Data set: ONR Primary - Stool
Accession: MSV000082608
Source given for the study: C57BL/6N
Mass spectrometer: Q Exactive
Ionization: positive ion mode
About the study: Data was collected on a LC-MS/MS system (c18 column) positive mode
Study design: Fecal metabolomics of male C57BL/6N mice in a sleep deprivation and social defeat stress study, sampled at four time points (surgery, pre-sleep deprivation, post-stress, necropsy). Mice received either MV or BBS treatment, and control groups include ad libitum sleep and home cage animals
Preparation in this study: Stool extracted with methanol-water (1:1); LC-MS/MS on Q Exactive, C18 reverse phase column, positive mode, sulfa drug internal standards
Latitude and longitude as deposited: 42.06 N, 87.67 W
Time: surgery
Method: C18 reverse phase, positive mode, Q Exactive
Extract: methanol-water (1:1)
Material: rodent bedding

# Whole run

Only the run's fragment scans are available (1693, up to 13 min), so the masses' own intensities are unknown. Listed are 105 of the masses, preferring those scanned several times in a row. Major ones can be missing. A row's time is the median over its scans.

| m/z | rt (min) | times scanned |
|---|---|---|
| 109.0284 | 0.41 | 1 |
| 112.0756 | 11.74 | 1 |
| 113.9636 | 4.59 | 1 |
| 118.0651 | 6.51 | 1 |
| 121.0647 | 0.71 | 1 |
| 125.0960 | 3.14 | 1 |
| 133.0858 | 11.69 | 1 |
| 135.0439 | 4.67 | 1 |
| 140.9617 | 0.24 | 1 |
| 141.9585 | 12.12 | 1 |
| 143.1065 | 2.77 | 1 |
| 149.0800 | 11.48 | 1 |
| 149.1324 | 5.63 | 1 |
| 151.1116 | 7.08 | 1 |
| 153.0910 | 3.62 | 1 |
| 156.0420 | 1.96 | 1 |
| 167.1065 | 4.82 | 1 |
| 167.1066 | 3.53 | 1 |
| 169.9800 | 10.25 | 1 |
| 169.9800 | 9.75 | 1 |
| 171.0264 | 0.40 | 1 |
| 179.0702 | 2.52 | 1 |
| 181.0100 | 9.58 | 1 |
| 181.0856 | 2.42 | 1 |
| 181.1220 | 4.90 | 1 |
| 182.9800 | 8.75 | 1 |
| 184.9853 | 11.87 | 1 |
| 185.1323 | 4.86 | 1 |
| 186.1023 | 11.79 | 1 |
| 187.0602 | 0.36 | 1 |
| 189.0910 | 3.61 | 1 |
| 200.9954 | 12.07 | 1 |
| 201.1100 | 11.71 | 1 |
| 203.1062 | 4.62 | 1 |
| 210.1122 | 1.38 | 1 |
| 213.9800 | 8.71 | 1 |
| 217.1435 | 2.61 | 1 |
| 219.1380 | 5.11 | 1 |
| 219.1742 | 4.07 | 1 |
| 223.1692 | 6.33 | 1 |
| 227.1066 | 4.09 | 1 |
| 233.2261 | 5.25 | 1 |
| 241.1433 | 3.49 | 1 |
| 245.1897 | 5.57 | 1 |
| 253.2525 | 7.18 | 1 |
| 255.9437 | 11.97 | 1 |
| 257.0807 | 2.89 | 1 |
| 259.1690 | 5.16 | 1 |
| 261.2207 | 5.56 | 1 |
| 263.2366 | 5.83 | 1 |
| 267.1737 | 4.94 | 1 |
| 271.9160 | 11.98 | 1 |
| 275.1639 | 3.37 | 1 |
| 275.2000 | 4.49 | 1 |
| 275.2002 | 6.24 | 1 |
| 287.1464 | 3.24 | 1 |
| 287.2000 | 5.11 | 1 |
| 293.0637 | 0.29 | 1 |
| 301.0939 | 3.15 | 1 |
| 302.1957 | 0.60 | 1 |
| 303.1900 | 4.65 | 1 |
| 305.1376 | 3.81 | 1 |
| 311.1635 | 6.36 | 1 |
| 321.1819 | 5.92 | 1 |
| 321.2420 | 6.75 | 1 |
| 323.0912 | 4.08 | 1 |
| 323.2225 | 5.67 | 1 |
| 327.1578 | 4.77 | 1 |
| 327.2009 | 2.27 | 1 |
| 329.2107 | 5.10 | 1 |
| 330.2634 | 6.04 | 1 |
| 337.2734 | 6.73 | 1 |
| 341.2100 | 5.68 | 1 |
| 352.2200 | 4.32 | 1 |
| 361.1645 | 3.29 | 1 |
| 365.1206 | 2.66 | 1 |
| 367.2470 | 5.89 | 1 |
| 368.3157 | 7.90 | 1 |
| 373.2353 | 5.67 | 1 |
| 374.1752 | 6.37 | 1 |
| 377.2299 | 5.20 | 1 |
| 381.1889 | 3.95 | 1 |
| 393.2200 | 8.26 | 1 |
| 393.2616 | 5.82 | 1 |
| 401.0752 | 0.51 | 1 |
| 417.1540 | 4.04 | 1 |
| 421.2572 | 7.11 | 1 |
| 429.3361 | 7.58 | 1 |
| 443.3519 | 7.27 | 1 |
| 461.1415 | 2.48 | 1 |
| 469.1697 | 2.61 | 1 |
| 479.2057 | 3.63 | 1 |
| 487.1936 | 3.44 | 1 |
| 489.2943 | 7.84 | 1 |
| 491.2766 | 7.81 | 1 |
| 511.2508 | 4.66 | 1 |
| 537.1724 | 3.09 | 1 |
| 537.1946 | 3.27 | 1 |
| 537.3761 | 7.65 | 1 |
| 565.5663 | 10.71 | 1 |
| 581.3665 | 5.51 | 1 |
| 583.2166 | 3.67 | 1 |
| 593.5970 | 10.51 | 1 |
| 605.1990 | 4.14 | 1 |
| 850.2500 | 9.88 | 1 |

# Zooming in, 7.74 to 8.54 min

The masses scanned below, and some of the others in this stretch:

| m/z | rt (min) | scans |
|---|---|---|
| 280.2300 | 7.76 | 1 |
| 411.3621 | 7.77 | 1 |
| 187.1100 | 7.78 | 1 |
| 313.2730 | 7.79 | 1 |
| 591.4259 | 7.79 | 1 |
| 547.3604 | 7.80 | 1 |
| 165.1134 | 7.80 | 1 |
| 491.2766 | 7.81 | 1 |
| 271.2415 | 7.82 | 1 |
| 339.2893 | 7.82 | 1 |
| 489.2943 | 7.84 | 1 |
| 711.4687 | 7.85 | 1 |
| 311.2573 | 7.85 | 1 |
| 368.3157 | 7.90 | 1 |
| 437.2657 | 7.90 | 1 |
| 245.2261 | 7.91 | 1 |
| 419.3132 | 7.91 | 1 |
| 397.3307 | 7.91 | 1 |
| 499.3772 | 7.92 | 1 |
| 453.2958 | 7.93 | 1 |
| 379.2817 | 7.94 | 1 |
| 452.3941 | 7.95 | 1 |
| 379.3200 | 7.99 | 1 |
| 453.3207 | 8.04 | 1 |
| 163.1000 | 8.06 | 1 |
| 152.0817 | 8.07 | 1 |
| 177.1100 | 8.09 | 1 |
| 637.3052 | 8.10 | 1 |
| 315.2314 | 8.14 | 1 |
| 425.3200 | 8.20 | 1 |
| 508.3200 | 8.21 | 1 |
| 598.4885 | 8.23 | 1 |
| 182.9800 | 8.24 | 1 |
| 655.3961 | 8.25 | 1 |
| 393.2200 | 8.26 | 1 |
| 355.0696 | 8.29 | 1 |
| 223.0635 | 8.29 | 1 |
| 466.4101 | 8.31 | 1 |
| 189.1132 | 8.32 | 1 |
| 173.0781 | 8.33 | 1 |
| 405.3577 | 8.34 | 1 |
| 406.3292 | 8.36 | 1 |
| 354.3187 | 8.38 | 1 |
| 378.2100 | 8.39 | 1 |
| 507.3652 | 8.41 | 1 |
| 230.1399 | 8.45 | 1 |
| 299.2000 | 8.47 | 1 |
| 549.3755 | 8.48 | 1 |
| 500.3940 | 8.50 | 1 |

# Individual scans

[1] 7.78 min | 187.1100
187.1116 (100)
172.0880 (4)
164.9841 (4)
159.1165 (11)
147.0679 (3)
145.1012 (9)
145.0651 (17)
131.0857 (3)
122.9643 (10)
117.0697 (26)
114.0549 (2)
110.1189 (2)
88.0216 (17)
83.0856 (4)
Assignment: Likely formula C13H14O ([M+H]+, ion C13H15O+).
Peak assignments:
- 187.1116 = precursor
- 172.0880 = C12H12O+•
- 159.1165 = C12H15+ (CO lost)
- 145.1012 = C11H13+ (C2H2O lost)
- 145.0651 = C10H9O+ (C3H6 lost)
- 131.0857 = C10H11+ (C3H4O lost)
- 117.0697 = C9H9+ (C4H6O lost)
- 83.0856 = C6H11+ (C7H4O lost)

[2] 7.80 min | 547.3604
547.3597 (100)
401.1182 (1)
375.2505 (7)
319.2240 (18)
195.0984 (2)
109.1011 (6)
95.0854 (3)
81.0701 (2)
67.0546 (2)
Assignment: Likely formula C30H52O7 ([M+Na]+, ion C30H52NaO7+).
Peak assignments:
- 547.3597 = precursor
- 375.2505 = C21H36NaO4+ (C9H16O3 lost)
- 319.2240 = C18H32NaO3+
- 195.0984 = C9H16NaO3+
- 109.1011 = C8H13+
- 95.0854 = C7H11+
- 81.0701 = C6H9+
- 67.0546 = C5H7+

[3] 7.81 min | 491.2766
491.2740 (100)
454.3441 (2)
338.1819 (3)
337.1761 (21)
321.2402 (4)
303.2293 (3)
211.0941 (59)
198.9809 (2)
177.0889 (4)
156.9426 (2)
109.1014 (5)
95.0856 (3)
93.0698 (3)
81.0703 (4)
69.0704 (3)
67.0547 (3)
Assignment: Best ion formula, uncertain: C29H40NaO5+. Another ion of the same compound would help confirm this.
Peak assignments:
- 491.2740 = precursor
- 337.1761 = C20H26NaO3+ (C9H14O2 lost)
- 321.2402 = C18H34NaO3+ (C11H6O2 lost)
- 303.2293 = C18H32NaO2+ (C11H8O3 lost)
- 211.0941 = C9H16NaO4+
- 177.0889 = C9H14NaO2+
- 109.1014 = C8H13+
- 95.0856 = C7H11+
- 93.0698 = C7H9+
- 81.0703 = C6H9+
- 69.0704 = C5H9+
- 67.0547 = C5H7+

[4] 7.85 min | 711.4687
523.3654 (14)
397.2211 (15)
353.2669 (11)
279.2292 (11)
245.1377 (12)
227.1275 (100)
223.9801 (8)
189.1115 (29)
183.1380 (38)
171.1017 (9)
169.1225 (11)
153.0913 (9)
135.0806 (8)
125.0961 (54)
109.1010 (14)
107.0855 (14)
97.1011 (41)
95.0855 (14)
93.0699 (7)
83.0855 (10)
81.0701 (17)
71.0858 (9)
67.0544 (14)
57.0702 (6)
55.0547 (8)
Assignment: Best ion formula, uncertain: C39H67O11+.
Peak assignments:
- 397.2211 = C21H33O7+
- 245.1377 = C12H21O5+
- 227.1275 = C12H19O4+
- 189.1115 = C9H17O4+
- 183.1380 = C11H19O2+
- 171.1017 = C9H15O3+
- 169.1225 = C10H17O2+
- 153.0913 = C9H13O2+
- 135.0806 = C9H11O+
- 125.0961 = C8H13O+
- 109.1010 = C8H13+
- 107.0855 = C8H11+
- 97.1011 = C7H13+
- 95.0855 = C7H11+
- 93.0699 = C7H9+
- 83.0855 = C6H11+
- 81.0701 = C6H9+
- 71.0858 = C5H11+
- 67.0544 = C5H7+
- 57.0702 = C4H9+
- 55.0547 = C4H7+

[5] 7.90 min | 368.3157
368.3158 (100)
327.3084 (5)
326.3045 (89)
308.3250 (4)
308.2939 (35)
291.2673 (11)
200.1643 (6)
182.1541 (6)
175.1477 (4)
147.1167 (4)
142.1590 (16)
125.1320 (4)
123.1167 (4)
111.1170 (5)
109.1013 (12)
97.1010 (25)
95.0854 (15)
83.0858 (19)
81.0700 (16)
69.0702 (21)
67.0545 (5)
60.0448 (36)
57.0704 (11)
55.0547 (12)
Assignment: Best ion formula, uncertain: C22H42NO3+.
Peak assignments:
- 368.3158 = precursor
- 326.3045 = C20H40NO2+ (C2H2O lost)
- 308.2939 = C20H38NO+ (C2H4O2 lost)
- 291.2673 = C20H35O+ (C2H7NO2 lost)
- 200.1643 = C11H22NO2+ (C11H20O lost)
- 182.1541 = C11H20NO+ (C11H22O2 lost)
- 175.1477 = C13H19+
- 147.1167 = C11H15+
- 142.1590 = C9H20N+
- 125.1320 = C9H17+
- 123.1167 = C9H15+
- 111.1170 = C8H15+
- 109.1013 = C8H13+
- 97.1010 = C7H13+
- 95.0854 = C7H11+
- 83.0858 = C6H11+
- 81.0700 = C6H9+
- 69.0702 = C5H9+
- 67.0545 = C5H7+
- 60.0448 = C2H6NO+
- 57.0704 = C4H9+
- 55.0547 = C4H7+

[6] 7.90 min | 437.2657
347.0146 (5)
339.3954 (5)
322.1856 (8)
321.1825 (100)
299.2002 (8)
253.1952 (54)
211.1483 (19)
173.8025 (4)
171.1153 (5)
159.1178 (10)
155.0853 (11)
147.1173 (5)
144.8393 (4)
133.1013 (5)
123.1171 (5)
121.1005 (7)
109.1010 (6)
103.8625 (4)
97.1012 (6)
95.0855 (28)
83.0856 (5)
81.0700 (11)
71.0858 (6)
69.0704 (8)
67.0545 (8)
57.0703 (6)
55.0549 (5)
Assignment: Tentatively gestonorone caproate, CCCCCC(=O)OC1(C(C)=O)CCC2C3CCC4=CC(=O)CCC4C3CCC21C (C26H38O4, [M+Na]+).
Peak assignments:
- 321.1825 = C20H26NaO2+ (C6H12O2 lost)
- 299.2002 = C20H27O2+ (C6H11NaO2 lost)
- 253.1952 = C19H25+ (C7H13NaO4 lost)
- 211.1483 = C16H19+
- 159.1178 = C12H15+
- 155.0853 = C12H11+
- 147.1173 = C11H15+
- 133.1013 = C10H13+
- 123.1171 = C9H15+
- 121.1005 = C9H13+
- 109.1010 = C8H13+
- 97.1012 = C7H13+
- 95.0855 = C7H11+
- 83.0856 = C6H11+
- 81.0700 = C6H9+
- 71.0858 = C5H11+
- 69.0704 = C5H9+
- 67.0545 = C5H7+
- 57.0703 = C4H9+
- 55.0549 = C4H7+
Structure candidates for C26H38O4 [M+Na]+, most likely first:
- 0.58 gestonorone caproate, CCCCCC(=O)OC1(C(C)=O)CCC2C3CCC4=CC(=O)CCC4C3CCC21C
- 0.42 none of these

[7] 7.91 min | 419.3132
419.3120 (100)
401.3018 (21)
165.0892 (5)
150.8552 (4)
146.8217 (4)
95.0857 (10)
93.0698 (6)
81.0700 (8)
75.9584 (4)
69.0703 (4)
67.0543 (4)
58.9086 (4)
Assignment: Best ion formula, uncertain: C24H44NaO4+.
Peak assignments:
- 419.3120 = precursor
- 401.3018 = C24H42NaO3+ (H2O lost)
- 165.0892 = C8H14NaO2+
- 95.0857 = C7H11+
- 93.0698 = C7H9+
- 81.0700 = C6H9+
- 69.0703 = C5H9+
- 67.0543 = C5H7+

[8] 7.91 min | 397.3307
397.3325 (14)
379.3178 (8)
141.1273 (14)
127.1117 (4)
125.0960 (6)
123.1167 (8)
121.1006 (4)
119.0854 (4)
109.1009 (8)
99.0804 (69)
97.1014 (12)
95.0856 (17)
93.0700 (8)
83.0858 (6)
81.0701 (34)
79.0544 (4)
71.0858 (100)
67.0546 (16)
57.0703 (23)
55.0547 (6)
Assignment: Ion formula C24H45O4+; adduct and structure open.
Peak assignments:
- 397.3325 = precursor
- 141.1273 = C9H17O+
- 127.1117 = C8H15O+
- 125.0960 = C8H13O+
- 123.1167 = C9H15+
- 121.1006 = C9H13+
- 119.0854 = C9H11+
- 109.1009 = C8H13+
- 99.0804 = C6H11O+
- 97.1014 = C7H13+
- 95.0856 = C7H11+
- 93.0700 = C7H9+
- 83.0858 = C6H11+
- 81.0701 = C6H9+
- 79.0544 = C6H7+
- 71.0858 = C5H11+
- 67.0546 = C5H7+
- 57.0703 = C4H9+
- 55.0547 = C4H7+

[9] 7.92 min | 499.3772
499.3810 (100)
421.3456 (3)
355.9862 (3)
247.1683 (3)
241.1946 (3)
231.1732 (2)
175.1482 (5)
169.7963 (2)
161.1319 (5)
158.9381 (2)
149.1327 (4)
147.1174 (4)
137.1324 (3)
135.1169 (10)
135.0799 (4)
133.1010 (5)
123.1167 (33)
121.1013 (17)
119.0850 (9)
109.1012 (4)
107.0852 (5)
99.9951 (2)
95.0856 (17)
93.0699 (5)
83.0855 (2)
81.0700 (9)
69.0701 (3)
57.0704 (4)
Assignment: Ion formula C32H51O4+; adduct and structure open.
Peak assignments:
- 499.3810 = precursor
- 421.3456 = C30H45O+ (C2H6O3 lost)
- 247.1683 = C16H23O2+
- 241.1946 = C18H25+
- 175.1482 = C13H19+
- 161.1319 = C12H17+
- 149.1327 = C11H17+
- 147.1174 = C11H15+
- 137.1324 = C10H17+
- 135.1169 = C10H15+
- 135.0799 = C9H11O+
- 133.1010 = C10H13+
- 123.1167 = C9H15+
- 121.1013 = C9H13+
- 119.0850 = C9H11+
- 109.1012 = C8H13+
- 107.0852 = C8H11+
- 95.0856 = C7H11+
- 93.0699 = C7H9+
- 83.0855 = C6H11+
- 81.0700 = C6H9+
- 69.0701 = C5H9+
- 57.0704 = C4H9+

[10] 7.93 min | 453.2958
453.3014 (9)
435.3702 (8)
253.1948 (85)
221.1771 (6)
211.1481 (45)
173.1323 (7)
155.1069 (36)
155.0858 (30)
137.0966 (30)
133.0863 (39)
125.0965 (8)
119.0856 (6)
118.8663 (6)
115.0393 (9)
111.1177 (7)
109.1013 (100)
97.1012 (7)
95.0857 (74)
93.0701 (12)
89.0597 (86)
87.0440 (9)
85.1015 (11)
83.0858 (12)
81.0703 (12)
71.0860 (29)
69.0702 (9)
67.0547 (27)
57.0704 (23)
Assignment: Tentative formulas, best first: C24H41N2O6+, score 0.66. Assuming C24H41N2O6+: fragments: 211.1481 C16H19+, 173.1323 C13H17+, 155.1069 C9H15O2+, 155.0858 C12H11+, 137.0966 C9H13O+, 125.0965 C8H13O+, 119.0856 C9H11+, 115.0393 C5H7O3+, 111.1177 C8H15+, 109.1013 C8H13+, 97.1012 C7H13+, 95.0857 C7H11+, 93.0701 C7H9+, 87.0440 C4H7O2+, 85.1015 C6H13+, 83.0858 C6H11+, 81.0703 C6H9+, 71.0860 C5H11+, 69.0702 C5H9+, 67.0547 C5H7+, 57.0704 C4H9+.

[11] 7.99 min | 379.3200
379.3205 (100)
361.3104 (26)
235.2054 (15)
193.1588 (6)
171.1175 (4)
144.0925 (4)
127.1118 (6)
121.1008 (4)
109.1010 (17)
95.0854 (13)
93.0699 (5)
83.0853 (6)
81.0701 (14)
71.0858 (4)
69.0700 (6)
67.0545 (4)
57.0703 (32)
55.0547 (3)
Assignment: Ion formula C24H43O3+; adduct and structure open. Another ion of the same compound would help confirm this.
Peak assignments:
- 379.3205 = precursor
- 361.3104 = C24H41O2+ (H2O lost)
- 235.2054 = C16H27O+ (C8H16O2 lost)
- 193.1588 = C13H21O+ (C11H22O2 lost)
- 171.1175 = C13H15+
- 144.0925 = C11H12+•
- 127.1118 = C8H15O+
- 121.1008 = C9H13+
- 109.1010 = C8H13+
- 95.0854 = C7H11+
- 93.0699 = C7H9+
- 83.0853 = C6H11+
- 81.0701 = C6H9+
- 71.0858 = C5H11+
- 69.0700 = C5H9+
- 67.0545 = C5H7+
- 57.0703 = C4H9+
- 55.0547 = C4H7+

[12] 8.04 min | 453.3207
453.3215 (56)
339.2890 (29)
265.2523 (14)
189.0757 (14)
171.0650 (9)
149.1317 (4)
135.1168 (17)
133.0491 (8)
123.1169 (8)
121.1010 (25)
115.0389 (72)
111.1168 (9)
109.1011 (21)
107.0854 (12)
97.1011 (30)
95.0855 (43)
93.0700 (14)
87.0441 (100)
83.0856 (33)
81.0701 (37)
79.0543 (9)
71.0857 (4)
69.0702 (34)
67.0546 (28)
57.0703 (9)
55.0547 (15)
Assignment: Ion formula C26H45O6+; adduct and structure open.
Peak assignments:
- 453.3215 = precursor
- 339.2890 = C21H39O3+ (C5H6O3 lost)
- 265.2523 = C18H33O+ (C8H12O5 lost)
- 189.0757 = C8H13O5+
- 171.0650 = C8H11O4+
- 149.1317 = C11H17+
- 135.1168 = C10H15+
- 133.0491 = C5H9O4+
- 123.1169 = C9H15+
- 121.1010 = C9H13+
- 115.0389 = C5H7O3+
- 111.1168 = C8H15+
- 109.1011 = C8H13+
- 107.0854 = C8H11+
- 97.1011 = C7H13+
- 95.0855 = C7H11+
- 93.0700 = C7H9+
- 87.0441 = C4H7O2+
- 83.0856 = C6H11+
- 81.0701 = C6H9+
- 79.0543 = C6H7+
- 71.0857 = C5H11+
- 69.0702 = C5H9+
- 67.0546 = C5H7+
- 57.0703 = C4H9+
- 55.0547 = C4H7+

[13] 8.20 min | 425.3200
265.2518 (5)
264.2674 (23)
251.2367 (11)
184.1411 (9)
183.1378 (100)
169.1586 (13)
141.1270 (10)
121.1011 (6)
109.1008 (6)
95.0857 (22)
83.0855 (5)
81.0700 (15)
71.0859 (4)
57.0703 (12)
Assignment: Small ions: 169.1586 C11H21O+, 141.1270 C9H17O+, 121.1011 C9H13+, 109.1008 C8H13+, 95.0857 C7H11+, 81.0700 C6H9+, 57.0703 C4H9+.

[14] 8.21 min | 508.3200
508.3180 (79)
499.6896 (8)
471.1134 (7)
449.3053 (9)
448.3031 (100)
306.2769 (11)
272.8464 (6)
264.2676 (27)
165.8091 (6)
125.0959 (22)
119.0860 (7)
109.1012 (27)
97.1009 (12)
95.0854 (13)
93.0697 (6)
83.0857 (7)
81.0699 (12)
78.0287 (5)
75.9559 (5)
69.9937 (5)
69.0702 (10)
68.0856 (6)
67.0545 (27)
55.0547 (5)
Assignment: Small ions: 125.0959 C8H13O+, 119.0860 C9H11+, 109.1012 C8H13+, 97.1009 C7H13+, 95.0854 C7H11+, 93.0697 C7H9+, 83.0857 C6H11+, 81.0699 C6H9+, 69.0702 C5H9+, 67.0545 C5H7+, 55.0547 C4H7+.

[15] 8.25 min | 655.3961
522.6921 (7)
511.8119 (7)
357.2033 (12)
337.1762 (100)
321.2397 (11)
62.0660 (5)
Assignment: Tentative formulas, best first: C40H56NaO6+, score 0.10.

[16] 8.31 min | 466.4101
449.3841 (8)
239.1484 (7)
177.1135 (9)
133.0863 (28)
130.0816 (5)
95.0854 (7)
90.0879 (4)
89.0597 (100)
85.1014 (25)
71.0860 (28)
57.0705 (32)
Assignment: Tentatively CCCCCCCCCCCCCCCOCCOCCOCCOCCOCCO or a related isomer (C25H52O6, [M+NH4]+).
Peak assignments:
- 449.3841 = C25H53O6+ (NH3 lost)
- 239.1484 = C10H23O6+
- 95.0854 = C7H11+
- 85.1014 = C6H13+
- 71.0860 = C5H11+
- 57.0705 = C4H9+

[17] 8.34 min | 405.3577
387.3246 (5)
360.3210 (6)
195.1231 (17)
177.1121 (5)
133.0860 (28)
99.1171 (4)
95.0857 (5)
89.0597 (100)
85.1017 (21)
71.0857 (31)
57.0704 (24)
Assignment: Likely formula C23H48O5 ([M+H]+, ion C23H49O5+). Likely class: Organooxygen compounds.
Peak assignments:
- 195.1231 = C8H19O5+
- 99.1171 = C7H15+
- 95.0857 = C7H11+
- 85.1017 = C6H13+
- 71.0857 = C5H11+
- 57.0704 = C4H9+

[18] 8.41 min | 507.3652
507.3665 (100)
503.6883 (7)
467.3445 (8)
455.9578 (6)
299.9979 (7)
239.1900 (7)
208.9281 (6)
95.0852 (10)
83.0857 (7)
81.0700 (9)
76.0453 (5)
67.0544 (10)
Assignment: Best ion formula, uncertain: C28H52NaO6+.

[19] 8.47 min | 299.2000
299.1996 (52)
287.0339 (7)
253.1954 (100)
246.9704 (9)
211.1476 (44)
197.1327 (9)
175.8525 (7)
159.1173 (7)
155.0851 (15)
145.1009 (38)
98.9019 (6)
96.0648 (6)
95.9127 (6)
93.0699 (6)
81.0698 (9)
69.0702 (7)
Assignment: Ion formula C20H27O2+; adduct and structure open.
Peak assignments:
- 299.1996 = precursor
- 253.1954 = C19H25+ (CH2O2 lost)
- 211.1476 = C16H19+ (C4H8O2 lost)
- 197.1327 = C15H17+ (C5H10O2 lost)
- 159.1173 = C12H15+ (C8H12O2 lost)
- 155.0851 = C12H11+ (C8H16O2 lost)
- 145.1009 = C11H13+ (C9H14O2 lost)
- 93.0699 = C7H9+
- 81.0698 = C6H9+
- 69.0702 = C5H9+

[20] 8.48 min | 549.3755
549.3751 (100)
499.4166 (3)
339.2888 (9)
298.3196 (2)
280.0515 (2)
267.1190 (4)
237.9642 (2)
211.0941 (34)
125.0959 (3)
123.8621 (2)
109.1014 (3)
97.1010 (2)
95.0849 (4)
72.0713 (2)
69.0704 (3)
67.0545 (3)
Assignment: Best ion formula, uncertain: C30H54NaO7+.
Peak assignments:
- 549.3751 = precursor
- 339.2888 = C21H39O3+
- 211.0941 = C9H16NaO4+
- 125.0959 = C8H13O+
- 109.1014 = C8H13+
- 97.1010 = C7H13+
- 95.0849 = C7H11+
- 69.0704 = C5H9+
- 67.0545 = C5H7+

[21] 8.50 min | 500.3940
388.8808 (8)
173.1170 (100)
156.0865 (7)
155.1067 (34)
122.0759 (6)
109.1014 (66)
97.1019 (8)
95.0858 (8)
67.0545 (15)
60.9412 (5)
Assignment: Best ion formula, uncertain: C28H54NO6+.
Peak assignments:
- 173.1170 = C9H17O3+
- 155.1067 = C9H15O2+
- 109.1014 = C8H13+
- 97.1019 = C7H13+
- 95.0858 = C7H11+
- 67.0545 = C5H7+

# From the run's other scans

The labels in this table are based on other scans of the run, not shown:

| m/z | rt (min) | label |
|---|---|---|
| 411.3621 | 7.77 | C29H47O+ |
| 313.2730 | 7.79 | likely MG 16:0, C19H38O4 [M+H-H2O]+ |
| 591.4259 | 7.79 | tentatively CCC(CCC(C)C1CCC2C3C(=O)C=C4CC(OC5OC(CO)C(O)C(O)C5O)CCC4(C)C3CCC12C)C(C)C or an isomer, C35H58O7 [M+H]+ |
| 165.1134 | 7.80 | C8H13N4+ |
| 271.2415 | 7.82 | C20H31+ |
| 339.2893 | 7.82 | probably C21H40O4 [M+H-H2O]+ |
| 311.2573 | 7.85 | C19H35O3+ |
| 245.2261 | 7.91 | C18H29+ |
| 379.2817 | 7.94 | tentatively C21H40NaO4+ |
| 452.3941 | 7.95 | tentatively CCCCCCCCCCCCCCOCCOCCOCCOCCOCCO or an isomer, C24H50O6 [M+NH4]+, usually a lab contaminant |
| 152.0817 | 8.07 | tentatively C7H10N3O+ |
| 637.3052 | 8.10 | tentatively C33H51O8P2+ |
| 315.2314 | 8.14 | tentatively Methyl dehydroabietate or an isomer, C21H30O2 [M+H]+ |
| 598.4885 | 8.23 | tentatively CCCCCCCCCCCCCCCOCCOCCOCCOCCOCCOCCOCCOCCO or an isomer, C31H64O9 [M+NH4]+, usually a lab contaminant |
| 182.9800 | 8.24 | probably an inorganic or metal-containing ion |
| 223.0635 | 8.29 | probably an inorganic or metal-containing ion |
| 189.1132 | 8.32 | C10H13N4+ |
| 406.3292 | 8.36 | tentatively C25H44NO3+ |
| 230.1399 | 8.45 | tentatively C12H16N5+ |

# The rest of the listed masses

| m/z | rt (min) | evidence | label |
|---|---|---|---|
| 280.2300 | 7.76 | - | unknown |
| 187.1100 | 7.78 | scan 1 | probably C13H14O [M+H]+ |
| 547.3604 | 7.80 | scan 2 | probably C30H52O7 [M+Na]+ |
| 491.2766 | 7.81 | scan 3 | tentatively C29H40NaO5+ |
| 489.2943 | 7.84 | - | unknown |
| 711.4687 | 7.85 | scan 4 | tentatively C39H67O11+ |
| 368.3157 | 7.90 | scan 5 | tentatively C22H42NO3+ |
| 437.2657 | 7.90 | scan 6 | tentatively gestonorone caproate, C26H38O4 [M+Na]+ |
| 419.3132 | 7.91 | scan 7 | tentatively C24H44NaO4+ |
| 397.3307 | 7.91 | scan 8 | C24H45O4+ |
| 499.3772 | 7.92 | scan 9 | C32H51O4+ |
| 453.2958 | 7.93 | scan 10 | unknown |
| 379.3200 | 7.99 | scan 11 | probably C24H43O3+ |
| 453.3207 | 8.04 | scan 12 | C26H45O6+ |
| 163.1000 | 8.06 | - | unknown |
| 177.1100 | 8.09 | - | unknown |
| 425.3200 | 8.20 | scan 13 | unknown |
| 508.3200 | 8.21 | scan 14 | unknown |
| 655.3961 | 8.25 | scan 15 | unknown |
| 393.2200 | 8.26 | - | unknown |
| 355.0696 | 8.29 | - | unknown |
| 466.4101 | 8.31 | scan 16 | tentatively CCCCCCCCCCCCCCCOCCOCCOCCOCCOCCO or an isomer, C25H52O6 [M+NH4]+, usually a lab contaminant |
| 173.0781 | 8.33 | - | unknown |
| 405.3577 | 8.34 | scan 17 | probably C23H48O5 [M+H]+ |
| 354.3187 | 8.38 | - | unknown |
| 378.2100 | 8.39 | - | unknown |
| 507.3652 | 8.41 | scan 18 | tentatively C28H52NaO6+ |
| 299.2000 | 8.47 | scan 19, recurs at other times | C20H27O2+ (perhaps background, or a peak's tail) |
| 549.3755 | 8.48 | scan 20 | tentatively C30H54NaO7+ |
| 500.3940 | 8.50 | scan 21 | tentatively C28H54NO6+ |